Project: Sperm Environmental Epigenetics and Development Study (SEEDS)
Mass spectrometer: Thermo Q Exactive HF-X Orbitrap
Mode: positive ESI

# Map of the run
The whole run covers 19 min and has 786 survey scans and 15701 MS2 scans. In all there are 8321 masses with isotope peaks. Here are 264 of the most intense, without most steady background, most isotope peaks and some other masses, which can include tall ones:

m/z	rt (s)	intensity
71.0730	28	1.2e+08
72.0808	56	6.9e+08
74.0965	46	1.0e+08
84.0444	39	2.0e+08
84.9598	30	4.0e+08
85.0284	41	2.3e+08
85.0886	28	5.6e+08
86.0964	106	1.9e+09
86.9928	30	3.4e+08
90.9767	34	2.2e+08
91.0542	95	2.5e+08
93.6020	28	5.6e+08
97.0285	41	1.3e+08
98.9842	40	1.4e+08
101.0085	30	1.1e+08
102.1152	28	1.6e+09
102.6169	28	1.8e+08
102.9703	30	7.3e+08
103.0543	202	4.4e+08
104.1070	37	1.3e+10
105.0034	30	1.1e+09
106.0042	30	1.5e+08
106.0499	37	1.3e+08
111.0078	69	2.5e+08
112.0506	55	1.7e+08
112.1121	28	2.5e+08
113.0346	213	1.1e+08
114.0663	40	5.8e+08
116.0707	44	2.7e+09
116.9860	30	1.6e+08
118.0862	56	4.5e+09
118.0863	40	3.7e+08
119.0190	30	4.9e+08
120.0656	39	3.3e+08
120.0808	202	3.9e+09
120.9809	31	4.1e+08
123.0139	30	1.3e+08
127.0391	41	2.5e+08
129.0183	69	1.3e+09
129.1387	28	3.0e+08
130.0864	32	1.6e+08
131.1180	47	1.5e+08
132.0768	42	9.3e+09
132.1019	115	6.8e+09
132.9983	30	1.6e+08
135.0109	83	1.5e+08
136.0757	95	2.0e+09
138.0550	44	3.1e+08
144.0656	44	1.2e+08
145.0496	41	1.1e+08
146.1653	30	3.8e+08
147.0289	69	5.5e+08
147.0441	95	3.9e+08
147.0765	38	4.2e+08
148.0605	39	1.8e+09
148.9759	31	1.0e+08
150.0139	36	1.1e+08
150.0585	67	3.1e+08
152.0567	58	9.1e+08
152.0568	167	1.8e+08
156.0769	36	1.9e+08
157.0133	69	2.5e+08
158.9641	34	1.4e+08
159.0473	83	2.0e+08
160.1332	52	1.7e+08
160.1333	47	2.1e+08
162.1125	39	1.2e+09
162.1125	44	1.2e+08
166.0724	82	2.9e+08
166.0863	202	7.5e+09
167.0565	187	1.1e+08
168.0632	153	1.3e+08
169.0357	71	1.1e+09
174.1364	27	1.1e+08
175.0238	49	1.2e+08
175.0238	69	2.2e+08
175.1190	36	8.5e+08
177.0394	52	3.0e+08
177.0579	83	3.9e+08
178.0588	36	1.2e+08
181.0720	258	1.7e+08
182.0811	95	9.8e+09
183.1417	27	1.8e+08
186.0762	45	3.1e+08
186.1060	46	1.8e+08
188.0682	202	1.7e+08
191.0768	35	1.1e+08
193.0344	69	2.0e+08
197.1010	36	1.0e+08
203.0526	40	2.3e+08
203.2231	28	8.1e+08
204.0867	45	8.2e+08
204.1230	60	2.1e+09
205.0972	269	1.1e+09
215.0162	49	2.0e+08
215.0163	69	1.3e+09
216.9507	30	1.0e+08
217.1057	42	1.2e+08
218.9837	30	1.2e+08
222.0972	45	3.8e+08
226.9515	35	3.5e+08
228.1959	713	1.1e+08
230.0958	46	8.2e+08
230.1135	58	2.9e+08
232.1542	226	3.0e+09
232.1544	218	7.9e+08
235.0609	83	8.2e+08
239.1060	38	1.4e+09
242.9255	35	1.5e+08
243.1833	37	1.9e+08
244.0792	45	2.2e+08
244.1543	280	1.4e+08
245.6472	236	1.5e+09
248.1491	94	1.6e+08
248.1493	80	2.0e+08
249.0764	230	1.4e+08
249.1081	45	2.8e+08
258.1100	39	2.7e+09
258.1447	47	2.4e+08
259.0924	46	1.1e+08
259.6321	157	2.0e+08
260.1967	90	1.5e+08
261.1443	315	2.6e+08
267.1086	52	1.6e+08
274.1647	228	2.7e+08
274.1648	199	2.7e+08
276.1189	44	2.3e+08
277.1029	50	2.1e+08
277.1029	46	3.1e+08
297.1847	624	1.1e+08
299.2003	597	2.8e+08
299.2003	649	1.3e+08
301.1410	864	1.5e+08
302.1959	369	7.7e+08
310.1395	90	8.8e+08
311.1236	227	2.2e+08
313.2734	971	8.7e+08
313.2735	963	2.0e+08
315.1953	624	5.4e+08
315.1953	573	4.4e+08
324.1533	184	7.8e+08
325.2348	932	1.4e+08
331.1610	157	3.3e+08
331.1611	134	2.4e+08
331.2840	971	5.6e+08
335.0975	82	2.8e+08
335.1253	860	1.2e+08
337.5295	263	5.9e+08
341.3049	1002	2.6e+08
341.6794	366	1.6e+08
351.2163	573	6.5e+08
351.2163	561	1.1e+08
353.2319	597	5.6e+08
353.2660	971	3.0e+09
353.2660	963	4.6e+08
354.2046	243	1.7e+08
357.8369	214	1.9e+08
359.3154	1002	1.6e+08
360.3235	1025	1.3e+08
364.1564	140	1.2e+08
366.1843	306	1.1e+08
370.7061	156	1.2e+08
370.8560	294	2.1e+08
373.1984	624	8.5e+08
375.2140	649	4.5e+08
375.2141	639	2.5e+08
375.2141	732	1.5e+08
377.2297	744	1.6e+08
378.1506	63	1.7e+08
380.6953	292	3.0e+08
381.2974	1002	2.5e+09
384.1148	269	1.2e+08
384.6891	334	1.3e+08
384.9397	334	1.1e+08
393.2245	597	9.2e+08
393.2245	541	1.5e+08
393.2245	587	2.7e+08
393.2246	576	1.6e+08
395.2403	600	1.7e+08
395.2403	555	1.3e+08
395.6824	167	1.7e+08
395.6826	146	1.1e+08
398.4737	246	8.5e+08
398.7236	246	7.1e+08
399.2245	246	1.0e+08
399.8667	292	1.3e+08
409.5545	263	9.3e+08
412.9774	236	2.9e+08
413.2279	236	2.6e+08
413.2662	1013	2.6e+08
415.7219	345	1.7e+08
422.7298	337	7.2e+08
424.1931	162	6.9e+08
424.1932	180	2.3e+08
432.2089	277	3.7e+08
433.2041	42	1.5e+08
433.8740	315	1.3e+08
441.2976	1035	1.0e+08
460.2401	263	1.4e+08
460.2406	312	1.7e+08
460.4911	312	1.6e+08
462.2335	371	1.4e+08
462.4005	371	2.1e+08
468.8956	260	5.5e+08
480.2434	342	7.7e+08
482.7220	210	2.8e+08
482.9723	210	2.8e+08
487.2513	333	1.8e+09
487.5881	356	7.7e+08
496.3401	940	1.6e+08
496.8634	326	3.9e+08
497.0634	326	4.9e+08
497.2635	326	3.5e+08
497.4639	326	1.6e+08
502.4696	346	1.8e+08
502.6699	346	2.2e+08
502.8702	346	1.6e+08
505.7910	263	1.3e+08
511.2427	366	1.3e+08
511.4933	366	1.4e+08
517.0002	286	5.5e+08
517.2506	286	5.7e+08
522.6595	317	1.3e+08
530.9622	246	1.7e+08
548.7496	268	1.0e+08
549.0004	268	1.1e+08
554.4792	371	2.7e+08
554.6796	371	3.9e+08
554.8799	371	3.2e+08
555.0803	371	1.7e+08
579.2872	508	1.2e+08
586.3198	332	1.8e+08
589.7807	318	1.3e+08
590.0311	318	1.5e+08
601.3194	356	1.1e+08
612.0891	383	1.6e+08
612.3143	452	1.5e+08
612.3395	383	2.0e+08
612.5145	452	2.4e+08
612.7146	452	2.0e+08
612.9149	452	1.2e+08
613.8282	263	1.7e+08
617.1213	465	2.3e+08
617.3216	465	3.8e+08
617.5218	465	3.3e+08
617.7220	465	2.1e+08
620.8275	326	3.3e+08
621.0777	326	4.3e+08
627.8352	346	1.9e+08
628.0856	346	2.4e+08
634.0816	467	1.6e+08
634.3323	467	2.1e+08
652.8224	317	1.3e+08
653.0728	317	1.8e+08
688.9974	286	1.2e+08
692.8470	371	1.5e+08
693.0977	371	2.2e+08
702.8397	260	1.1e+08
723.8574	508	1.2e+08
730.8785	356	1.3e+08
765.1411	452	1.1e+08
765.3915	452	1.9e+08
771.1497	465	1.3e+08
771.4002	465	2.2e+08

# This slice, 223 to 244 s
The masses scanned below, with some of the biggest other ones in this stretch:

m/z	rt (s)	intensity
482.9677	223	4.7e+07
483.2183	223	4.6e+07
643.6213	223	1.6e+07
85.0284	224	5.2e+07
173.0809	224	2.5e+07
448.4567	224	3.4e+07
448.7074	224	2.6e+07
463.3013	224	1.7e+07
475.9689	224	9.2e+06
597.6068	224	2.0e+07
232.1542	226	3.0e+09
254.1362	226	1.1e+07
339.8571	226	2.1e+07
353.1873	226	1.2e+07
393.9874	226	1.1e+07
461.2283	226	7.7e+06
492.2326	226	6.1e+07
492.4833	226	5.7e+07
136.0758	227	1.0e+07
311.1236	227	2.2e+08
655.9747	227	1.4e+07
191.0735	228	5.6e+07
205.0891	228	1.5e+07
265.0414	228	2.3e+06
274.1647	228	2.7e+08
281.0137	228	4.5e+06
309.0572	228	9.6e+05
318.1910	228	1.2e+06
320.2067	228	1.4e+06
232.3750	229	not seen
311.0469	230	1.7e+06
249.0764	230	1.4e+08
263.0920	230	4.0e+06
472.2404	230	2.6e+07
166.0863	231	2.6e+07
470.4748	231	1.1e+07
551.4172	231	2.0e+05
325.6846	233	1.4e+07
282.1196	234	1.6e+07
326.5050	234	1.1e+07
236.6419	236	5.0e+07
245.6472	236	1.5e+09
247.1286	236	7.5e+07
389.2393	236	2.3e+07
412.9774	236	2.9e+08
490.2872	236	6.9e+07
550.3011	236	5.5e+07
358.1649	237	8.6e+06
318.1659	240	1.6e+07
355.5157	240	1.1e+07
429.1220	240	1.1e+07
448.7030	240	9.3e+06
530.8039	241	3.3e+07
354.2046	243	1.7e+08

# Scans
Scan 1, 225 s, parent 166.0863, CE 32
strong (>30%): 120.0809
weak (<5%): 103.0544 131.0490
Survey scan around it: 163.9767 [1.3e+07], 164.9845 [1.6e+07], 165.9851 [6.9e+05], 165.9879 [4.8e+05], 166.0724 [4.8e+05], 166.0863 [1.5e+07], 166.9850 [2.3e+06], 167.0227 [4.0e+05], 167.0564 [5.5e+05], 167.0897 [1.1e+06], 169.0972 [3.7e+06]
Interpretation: The ion is C9H12NO2+. Confidence 1.00. Likely class: Carboxylic acids and derivatives.
Assigned peaks: 120.0809 = C8H10N+ (CH2O2 lost)

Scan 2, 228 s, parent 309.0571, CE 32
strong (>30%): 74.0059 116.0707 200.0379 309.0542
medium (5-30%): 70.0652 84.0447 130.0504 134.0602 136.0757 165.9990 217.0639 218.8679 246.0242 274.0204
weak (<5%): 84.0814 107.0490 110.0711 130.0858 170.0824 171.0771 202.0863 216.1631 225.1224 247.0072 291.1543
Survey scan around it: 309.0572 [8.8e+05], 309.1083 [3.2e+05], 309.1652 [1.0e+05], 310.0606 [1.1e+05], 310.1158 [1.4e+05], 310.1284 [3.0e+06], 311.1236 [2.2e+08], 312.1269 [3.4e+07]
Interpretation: Ion C10H17N2O5S2+, likely [M+H]+ of C10H16N2O5S2; structure open. Confidence 0.97. Likely class: Carboxylic acids and derivatives.
Ranked candidates for C10H16N2O5S2 [M+H]+: NC(CSSCC(=O)O)C(=O)N1CCCC1C(=O)O (in silico), p=22% | other, p=78%
Assigned peaks: 70.0652 = C4H8N+ | 74.0059 = C2H4NS+ | 84.0447 = C4H6NO+ | 116.0707 = C5H10NO2+ (C5H7NO3S2 lost) | 130.0504 = C5H8NO3+ (C5H9NO2S2 lost) | 134.0602 = C8H8NO+ | 136.0757 = C8H10NO+ (C2H7NO4S2 lost) | 165.9990 = C4H8NO2S2+ (C6H9NO3 lost) | 200.0379 = C8H10NO3S+ (C2H7NO2S lost) | 217.0639 = C8H13N2O3S+ (C2H4O2S lost) | 274.0204 = C10H12NO4S2+ (H2O + NH3 lost) | 309.0542 = precursor

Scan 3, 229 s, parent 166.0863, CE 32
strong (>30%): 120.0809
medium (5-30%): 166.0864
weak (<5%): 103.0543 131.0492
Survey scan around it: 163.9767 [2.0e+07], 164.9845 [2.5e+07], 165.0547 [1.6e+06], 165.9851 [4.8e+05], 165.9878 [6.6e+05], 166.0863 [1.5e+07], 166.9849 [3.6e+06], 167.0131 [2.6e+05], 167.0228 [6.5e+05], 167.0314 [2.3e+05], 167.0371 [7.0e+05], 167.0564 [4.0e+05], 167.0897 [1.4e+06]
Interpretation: [M+H]+, C9H11NO2, c1ccc(CC(N)C(=O)O)cc1, Phenylalanine [level 2] No standard was run, so an isomer is possible. (Organic acids and derivatives > Carboxylic acids and derivatives).
Assigned peaks: 103.0543 = C8H7+ (CH5NO2 lost) | 120.0809 = C8H10N+ (CH2O2 lost) | 131.0492 = C9H7O+ (H2O + NH3 lost) | 166.0864 = precursor

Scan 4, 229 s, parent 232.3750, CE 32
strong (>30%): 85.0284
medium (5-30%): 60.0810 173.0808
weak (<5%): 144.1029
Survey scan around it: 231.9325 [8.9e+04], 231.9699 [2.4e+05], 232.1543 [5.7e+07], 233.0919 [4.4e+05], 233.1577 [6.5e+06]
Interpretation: No confident formula. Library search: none.

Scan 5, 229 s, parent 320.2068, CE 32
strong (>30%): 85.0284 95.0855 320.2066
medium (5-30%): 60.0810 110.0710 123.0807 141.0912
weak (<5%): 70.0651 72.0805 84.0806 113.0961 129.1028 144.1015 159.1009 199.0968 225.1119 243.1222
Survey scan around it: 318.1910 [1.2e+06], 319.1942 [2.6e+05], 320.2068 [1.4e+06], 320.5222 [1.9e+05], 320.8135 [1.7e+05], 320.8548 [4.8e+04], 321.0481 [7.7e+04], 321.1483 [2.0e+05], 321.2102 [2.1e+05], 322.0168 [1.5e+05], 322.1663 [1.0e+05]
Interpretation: Fragments are those of a acylcarnitine. Mass fits CAR 8:0;O2, C15H29NO6, as [M+H]+. The places of the oxygens and of any double bond are not determined.
Assigned peaks: 60.0810 = C3H10N+ | 70.0651 = C4H8N+ | 72.0805 = C4H10N+ | 84.0806 = C5H10N+ | 85.0284 = C4H5O2+ | 95.0855 = C7H11+ | 113.0961 = C7H13O+ | 123.0807 = C8H11O+ | 141.0912 = C8H13O2+ (C7H17NO4 lost) | 144.1015 = C7H14NO2+ (C8H16O4 lost) | 159.1009 = C8H15O3+ (C7H15NO3 lost) | 225.1119 = C12H17O4+ | 243.1222 = C12H19O5+ | 320.2066 = precursor

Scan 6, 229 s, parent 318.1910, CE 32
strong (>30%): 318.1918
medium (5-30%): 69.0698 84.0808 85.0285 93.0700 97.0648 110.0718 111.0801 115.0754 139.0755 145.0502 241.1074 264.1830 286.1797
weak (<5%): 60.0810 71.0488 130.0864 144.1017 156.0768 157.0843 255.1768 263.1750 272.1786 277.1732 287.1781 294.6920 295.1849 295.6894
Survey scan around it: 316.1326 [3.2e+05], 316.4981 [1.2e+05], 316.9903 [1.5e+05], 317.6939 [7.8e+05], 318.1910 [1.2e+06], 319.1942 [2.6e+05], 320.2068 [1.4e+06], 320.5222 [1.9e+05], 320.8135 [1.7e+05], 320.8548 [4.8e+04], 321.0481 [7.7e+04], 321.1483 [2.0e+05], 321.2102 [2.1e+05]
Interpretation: Fragments are those of a acylcarnitine. Mass fits CAR 8:1;O2, C15H27NO6, as [M+H]+.
Assigned peaks: 60.0810 = C3H10N+ | 69.0698 = C5H9+ | 71.0488 = C4H7O+ | 84.0808 = C5H10N+ | 85.0285 = C4H5O2+ | 93.0700 = C7H9+ | 97.0648 = C6H9O+ | 111.0801 = C7H11O+ | 115.0754 = C6H11O2+ | 130.0864 = C6H12NO2+ (C9H16O4 lost) | 139.0755 = C8H11O2+ (C7H17NO4 lost) | 144.1017 = C7H14NO2+ (C8H14O4 lost) | 145.0502 = C6H9O4+ (C9H19NO2 lost) | 241.1074 = C12H17O5+ | 318.1918 = precursor

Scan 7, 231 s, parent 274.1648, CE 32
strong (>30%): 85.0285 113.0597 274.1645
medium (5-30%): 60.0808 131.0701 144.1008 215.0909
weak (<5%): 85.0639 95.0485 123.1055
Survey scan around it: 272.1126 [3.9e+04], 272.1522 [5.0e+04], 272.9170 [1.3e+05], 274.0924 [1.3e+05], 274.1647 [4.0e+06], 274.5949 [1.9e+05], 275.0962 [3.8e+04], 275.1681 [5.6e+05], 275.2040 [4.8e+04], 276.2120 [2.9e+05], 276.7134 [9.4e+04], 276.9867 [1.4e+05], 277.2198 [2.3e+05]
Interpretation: Level 3: CAR 6:1;O | C13H23NO5 | [M+H]+. Only the carbons, unsaturation and extra oxygens of the chain are known.
Assigned peaks: 60.0808 = C3H10N+ | 85.0285 = C4H5O2+ (C9H19NO3 lost) | 95.0485 = C6H7O+ (C7H17NO4 lost) | 113.0597 = C6H9O2+ (C7H15NO3 lost) | 131.0701 = C6H11O3+ (C7H13NO2 lost) | 215.0909 = C10H15O5+ (C3H9N lost) | 274.1645 = precursor

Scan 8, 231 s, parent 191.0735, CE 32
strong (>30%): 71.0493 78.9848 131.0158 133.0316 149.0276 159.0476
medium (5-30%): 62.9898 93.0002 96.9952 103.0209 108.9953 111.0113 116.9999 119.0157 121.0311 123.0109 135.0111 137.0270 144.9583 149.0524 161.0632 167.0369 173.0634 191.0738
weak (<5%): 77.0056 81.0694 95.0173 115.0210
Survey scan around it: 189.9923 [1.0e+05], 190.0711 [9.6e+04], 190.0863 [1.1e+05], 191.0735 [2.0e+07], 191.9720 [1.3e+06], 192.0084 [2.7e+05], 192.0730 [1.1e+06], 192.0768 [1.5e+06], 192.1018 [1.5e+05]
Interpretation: The ion is best explained as C8H15O3S+.
Assigned peaks: 62.9898 = CH3OS+ (C7H12O2 lost) | 71.0493 = C4H7O+ (C4H8O2S lost) | 77.0056 = C2H5OS+ (C6H10O2 lost) | 78.9848 = CH3O2S+ (C7H12O lost) | 81.0694 = C6H9+ (C2H6O3S lost) | 93.0002 = C2H5O2S+ (C6H10O lost) | 96.9952 = CH5O3S+ (C7H10 lost) | 103.0209 = C4H7OS+ (C4H8O2 lost) | 108.9953 = C2H5O3S+ (C6H10 lost) | 111.0113 = C2H7O3S+ (C6H8 lost) | 115.0210 = C5H7OS+ (C3H8O2 lost) | 116.9999 = C4H5O2S+ (C4H10O lost) | 119.0157 = C4H7O2S+ (C4H8O lost) | 121.0311 = C4H9O2S+ (C4H6O lost) | 123.0109 = C3H7O3S+ (C5H8 lost) | 131.0158 = C5H7O2S+ (C3H8O lost) | 133.0316 = C5H9O2S+ (C3H6O lost) | 135.0111 = C4H7O3S+ (C4H8 lost) | 137.0270 = C4H9O3S+ (C4H6 lost) | 149.0276 = C5H9O3S+ (C3H6 lost) | 159.0476 = C7H11O2S+ (CH4O lost) | 161.0632 = C7H13O2S+ (CH2O lost) | 173.0634 = C8H13O2S+ (H2O lost) | 191.0738 = precursor

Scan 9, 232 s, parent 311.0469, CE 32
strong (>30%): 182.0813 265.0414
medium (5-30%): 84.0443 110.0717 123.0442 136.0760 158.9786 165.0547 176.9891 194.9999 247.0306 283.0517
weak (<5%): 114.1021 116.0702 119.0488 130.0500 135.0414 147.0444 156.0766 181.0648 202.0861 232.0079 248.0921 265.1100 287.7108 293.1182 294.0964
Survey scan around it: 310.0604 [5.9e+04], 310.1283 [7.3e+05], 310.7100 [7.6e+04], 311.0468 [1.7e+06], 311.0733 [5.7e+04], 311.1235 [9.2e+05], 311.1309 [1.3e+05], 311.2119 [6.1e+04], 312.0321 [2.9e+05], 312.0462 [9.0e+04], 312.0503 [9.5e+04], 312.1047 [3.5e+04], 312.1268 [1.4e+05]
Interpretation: Neutral losses: CO to 283.0517, CH2O2 to 265.0414, CH2O2 + H2O to 247.0306. By mass alone: 110.0717 C5H8N3+, 84.0443 C4H6NO+. No confident formula. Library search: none.

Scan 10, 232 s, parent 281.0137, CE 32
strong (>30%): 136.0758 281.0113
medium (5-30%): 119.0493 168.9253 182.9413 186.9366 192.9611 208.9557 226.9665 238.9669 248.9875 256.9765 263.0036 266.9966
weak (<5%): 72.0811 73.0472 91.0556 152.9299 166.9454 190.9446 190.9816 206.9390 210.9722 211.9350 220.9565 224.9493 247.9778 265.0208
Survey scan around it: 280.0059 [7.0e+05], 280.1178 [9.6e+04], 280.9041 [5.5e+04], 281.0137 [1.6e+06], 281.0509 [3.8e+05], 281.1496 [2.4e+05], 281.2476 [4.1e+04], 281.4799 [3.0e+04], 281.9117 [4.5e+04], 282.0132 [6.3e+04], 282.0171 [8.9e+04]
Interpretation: Likely inorganic or metal-containing ion. A better scan would help confirm this. Confidence 0.78.

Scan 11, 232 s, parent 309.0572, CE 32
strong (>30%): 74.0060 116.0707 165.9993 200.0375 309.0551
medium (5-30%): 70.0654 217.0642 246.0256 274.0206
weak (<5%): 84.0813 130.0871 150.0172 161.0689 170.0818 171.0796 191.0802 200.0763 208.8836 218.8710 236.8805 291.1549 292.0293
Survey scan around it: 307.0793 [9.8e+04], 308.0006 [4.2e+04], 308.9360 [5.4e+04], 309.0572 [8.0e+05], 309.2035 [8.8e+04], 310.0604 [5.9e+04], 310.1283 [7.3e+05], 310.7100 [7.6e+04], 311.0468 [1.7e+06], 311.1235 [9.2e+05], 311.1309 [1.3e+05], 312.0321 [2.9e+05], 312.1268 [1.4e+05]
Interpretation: Ion C10H17N2O5S2+, likely [M+H]+ of C10H16N2O5S2; structure open. Confidence 0.99. Likely class: Carboxylic acids and derivatives.
Ranked candidates for C10H16N2O5S2 [M+H]+: NC(CSSCC(=O)O)C(=O)N1CCCC1C(=O)O (in silico), p=22% | other, p=78%
Assigned peaks: 70.0654 = C4H8N+ | 74.0060 = C2H4NS+ | 84.0813 = C5H10N+ | 116.0707 = C5H10NO2+ (C5H7NO3S2 lost) | 165.9993 = C4H8NO2S2+ (C6H9NO3 lost) | 200.0375 = C8H10NO3S+ (C2H7NO2S lost) | 217.0642 = C8H13N2O3S+ (C2H4O2S lost) | 246.0256 = C9H12NO3S2+ (CH5NO2 lost) | 274.0206 = C10H12NO4S2+ (H2O + NH3 lost) | 309.0551 = precursor

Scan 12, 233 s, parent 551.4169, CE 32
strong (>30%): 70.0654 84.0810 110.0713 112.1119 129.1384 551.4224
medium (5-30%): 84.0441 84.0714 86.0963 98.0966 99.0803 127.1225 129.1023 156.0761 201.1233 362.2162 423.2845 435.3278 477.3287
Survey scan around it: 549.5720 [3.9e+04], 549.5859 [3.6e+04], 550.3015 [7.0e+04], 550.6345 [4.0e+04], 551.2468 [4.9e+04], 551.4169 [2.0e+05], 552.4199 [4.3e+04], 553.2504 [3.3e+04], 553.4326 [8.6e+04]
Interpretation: By mass alone: 129.1384 C7H17N2+, 129.1023 C6H13N2O+, 127.1225 C7H15N2+, 112.1119 C7H14N+, 110.0713 C5H8N3+, 99.0803 C6H11O+, 98.0966 C6H12N+, 86.0963 C5H12N+, 84.0810 C5H10N+, 84.0441 C4H6NO+, 70.0654 C4H8N+. Tentative formulas, best first: C30H55N4O5+, score 0.47. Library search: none.

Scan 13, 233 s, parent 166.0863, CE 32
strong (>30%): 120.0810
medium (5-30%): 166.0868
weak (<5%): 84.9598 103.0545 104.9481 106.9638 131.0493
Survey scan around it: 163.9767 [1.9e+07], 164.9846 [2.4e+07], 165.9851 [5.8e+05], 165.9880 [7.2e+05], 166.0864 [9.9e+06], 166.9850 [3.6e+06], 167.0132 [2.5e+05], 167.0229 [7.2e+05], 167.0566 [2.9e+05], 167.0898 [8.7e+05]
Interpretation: [M+H]+ of Phenylalanine (C9H11NO2); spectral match. NC(Cc1ccccc1)C(=O)O. Class: Carboxylic acids and derivatives.
Assigned peaks: 103.0545 = C8H7+ (CH5NO2 lost) | 120.0810 = C8H10N+ (CH2O2 lost) | 131.0493 = C9H7O+ (H2O + NH3 lost) | 166.0868 = precursor

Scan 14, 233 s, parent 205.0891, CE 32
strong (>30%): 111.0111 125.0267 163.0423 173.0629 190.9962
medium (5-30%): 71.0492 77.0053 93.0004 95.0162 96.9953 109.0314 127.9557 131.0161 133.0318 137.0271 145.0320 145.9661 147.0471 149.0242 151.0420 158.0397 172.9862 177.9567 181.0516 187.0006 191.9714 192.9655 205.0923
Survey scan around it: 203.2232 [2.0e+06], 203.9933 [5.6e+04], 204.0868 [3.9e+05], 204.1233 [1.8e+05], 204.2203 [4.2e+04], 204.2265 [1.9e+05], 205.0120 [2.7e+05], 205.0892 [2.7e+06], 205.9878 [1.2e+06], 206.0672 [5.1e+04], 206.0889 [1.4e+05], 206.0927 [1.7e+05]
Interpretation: Neutral losses: CH4O to 173.0629, C3H6 to 163.0423. By mass alone: 71.0492 C4H7O+. No confident formula. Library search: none.

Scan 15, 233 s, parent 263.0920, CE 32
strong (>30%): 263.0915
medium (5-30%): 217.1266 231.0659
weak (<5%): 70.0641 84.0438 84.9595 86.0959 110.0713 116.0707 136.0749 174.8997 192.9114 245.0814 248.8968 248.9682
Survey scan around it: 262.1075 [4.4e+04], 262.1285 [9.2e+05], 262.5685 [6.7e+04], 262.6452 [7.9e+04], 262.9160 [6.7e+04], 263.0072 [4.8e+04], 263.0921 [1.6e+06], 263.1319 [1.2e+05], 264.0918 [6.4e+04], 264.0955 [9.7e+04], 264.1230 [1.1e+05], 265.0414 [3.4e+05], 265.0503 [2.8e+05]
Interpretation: Neutral losses: H2O to 245.0814, CH4O to 231.0659. By mass alone: 116.0707 C5H10NO2+, 110.0713 C5H8N3+, 86.0959 C5H12N+. No confident formula. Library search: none.

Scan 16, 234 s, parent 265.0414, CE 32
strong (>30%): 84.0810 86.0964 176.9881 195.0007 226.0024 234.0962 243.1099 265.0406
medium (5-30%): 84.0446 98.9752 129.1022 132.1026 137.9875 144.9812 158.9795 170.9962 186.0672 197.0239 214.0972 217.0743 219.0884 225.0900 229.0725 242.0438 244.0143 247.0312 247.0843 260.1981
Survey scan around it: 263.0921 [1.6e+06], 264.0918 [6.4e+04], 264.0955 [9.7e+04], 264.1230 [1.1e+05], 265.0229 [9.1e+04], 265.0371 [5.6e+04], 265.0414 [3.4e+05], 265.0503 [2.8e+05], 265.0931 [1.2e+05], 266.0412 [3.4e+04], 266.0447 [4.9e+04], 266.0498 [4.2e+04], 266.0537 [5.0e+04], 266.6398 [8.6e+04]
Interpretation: Neutral losses: H2O to 247.0312. By mass alone: 84.0446 C4H6NO+. No confident formula. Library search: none. The spectrum may be mixed.

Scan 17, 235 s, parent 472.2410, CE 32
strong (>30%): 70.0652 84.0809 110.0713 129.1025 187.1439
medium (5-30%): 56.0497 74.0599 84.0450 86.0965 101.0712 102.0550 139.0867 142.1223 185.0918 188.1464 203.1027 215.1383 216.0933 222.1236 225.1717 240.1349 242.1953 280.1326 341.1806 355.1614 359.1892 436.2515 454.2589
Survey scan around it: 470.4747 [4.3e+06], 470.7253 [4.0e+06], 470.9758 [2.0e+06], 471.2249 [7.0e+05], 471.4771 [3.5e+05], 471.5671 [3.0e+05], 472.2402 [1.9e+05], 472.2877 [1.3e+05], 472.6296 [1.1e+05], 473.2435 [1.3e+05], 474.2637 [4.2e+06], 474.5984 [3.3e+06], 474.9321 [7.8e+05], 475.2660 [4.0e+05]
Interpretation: By mass alone: 142.1223 C8H16NO+, 139.0867 C7H11N2O+, 129.1025 C6H13N2O+, 110.0713 C5H8N3+, 102.0550 C4H8NO2+, 101.0712 C4H9N2O+, 86.0965 C5H12N+, 84.0809 C5H10N+, 84.0450 C4H6NO+, 74.0599 C3H8NO+, 70.0652 C4H8N+, 56.0497 C3H6N+. No confident formula. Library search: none. The spectrum may be mixed.

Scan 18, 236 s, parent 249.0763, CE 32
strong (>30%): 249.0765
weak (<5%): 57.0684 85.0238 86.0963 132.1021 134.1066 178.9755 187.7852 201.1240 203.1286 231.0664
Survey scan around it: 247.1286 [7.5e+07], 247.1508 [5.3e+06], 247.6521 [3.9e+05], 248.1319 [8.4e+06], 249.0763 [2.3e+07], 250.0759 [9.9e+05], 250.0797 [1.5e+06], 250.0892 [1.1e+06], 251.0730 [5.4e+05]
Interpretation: Neutral losses: H2O to 231.0664. By mass alone: 132.1021 C6H14NO2+, 86.0963 C5H12N+. No confident formula. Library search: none.

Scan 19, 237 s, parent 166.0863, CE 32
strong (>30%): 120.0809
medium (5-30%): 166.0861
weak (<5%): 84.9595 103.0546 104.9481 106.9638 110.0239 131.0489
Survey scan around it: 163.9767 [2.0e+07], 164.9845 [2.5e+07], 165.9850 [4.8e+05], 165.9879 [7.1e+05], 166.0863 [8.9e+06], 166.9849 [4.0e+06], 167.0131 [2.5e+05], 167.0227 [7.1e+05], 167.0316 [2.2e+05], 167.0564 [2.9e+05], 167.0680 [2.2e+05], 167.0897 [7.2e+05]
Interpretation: The ion is C9H12NO2+. Confidence 1.00.
Assigned peaks: 120.0809 = C8H10N+ (CH2O2 lost) | 166.0861 = precursor

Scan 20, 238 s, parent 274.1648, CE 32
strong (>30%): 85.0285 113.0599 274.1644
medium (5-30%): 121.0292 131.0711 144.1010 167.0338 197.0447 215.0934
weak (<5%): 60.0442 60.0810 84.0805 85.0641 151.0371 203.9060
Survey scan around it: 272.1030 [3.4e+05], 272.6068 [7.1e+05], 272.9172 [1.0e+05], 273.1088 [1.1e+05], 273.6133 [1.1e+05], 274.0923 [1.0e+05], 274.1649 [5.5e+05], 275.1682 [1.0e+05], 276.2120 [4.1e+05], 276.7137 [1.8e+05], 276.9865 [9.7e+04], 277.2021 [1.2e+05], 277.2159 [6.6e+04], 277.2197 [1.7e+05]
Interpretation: Fragments are those of a acylcarnitine. Mass fits CAR 6:1;O, C13H23NO5, as [M+H]+.
Assigned peaks: 60.0442 = C2H6NO+ | 60.0810 = C3H10N+ | 84.0805 = C5H10N+ (C8H14O5 lost) | 85.0285 = C4H5O2+ (C9H19NO3 lost) | 85.0641 = C5H9O+ (C8H15NO4 lost) | 113.0599 = C6H9O2+ (C7H15NO3 lost) | 121.0292 = C7H5O2+ | 131.0711 = C6H11O3+ (C7H13NO2 lost) | 274.1644 = precursor

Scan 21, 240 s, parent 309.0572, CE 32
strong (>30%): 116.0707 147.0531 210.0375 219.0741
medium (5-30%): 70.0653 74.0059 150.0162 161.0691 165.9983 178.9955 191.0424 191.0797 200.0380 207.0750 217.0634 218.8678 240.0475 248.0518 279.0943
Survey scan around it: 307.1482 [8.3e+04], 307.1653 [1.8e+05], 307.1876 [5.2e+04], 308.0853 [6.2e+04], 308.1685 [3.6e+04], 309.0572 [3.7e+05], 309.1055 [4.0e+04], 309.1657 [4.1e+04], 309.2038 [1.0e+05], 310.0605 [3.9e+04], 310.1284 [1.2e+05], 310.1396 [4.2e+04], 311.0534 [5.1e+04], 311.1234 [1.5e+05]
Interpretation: Ion C10H17N2O5S2+, likely [M+H]+ of C10H16N2O5S2; structure open. Confidence 0.91. Likely class: Carboxylic acids and derivatives. A better scan would help confirm this.
Ranked candidates for C10H16N2O5S2 [M+H]+: NC(CSSCC(=O)O)C(=O)N1CCCC1C(=O)O (in silico), p=20% | other, p=80%
Assigned peaks: 70.0653 = C4H8N+ | 74.0059 = C2H4NS+ | 116.0707 = C5H10NO2+ (C5H7NO3S2 lost) | 165.9983 = C4H8NO2S2+ (C6H9NO3 lost) | 178.9955 = C4H7N2O2S2+ (C6H10O3 lost) | 200.0380 = C8H10NO3S+ (C2H7NO2S lost) | 217.0634 = C8H13N2O3S+ (C2H4O2S lost)

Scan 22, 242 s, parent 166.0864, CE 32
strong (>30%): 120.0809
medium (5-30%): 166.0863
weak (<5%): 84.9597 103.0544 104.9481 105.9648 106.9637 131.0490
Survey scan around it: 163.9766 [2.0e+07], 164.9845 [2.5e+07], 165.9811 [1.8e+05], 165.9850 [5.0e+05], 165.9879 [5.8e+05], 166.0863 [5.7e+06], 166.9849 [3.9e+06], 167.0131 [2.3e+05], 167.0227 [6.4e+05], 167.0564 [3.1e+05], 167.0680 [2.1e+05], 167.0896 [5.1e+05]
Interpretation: C9H11NO2, seen as [M+H]+. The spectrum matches Phenylalanine, NC(Cc1ccccc1)C(=O)O (MSI level 2). Class: Organic acids and derivatives / Carboxylic acids and derivatives.
Assigned peaks: 103.0544 = C8H7+ (CH5NO2 lost) | 120.0809 = C8H10N+ (CH2O2 lost) | 131.0490 = C9H7O+ (H2O + NH3 lost) | 166.0863 = precursor

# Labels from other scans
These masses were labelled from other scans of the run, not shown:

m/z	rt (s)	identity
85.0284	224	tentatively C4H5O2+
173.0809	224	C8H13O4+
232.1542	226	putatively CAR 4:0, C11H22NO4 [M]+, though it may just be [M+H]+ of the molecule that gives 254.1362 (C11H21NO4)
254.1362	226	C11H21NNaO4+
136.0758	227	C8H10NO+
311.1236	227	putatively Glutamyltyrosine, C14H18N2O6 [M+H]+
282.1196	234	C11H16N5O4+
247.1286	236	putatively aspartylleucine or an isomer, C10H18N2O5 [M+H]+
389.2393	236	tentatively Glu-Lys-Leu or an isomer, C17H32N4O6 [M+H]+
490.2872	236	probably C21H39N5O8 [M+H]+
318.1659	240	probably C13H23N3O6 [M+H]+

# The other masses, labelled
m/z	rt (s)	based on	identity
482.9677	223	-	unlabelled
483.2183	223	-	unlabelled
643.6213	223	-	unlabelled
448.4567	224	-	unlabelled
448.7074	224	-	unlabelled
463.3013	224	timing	probably [2M+H]+ of the molecule that gives 254.1362 (C11H21NO4)
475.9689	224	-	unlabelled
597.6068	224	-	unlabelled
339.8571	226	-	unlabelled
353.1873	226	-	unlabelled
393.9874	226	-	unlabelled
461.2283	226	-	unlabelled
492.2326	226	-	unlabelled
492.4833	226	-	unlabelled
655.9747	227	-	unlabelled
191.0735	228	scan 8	C8H15O3S+
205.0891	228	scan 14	unlabelled
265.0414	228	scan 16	unlabelled
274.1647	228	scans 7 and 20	CAR 6:1;O, C13H23NO5 [M+H]+
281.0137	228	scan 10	probably an inorganic or metal-containing ion
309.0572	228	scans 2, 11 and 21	probably C10H16N2O5S2 [M+H]+
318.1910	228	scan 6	CAR 8:1;O2, C15H27NO6 [M+H]+
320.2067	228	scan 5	CAR 8:0;O2, C15H29NO6 [M+H]+
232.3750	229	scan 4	unlabelled
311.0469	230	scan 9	unlabelled
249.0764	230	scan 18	unlabelled
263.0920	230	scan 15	unlabelled
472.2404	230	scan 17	unlabelled
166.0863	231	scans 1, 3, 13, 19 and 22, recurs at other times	putatively Phenylalanine, C9H11NO2 [M+H]+ (perhaps background, or a peak's tail)
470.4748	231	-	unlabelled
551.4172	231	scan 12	unlabelled
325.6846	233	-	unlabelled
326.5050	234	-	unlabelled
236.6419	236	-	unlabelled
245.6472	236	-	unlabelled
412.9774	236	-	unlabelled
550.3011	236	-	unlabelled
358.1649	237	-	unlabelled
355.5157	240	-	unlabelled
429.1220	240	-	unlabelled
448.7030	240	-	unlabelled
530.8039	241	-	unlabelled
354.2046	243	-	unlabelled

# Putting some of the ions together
- At 226 s, 2 masses probably come from one molecule, C11H21NO4: 254.1362 [M+Na]+ and 463.3013 [2M+H]+.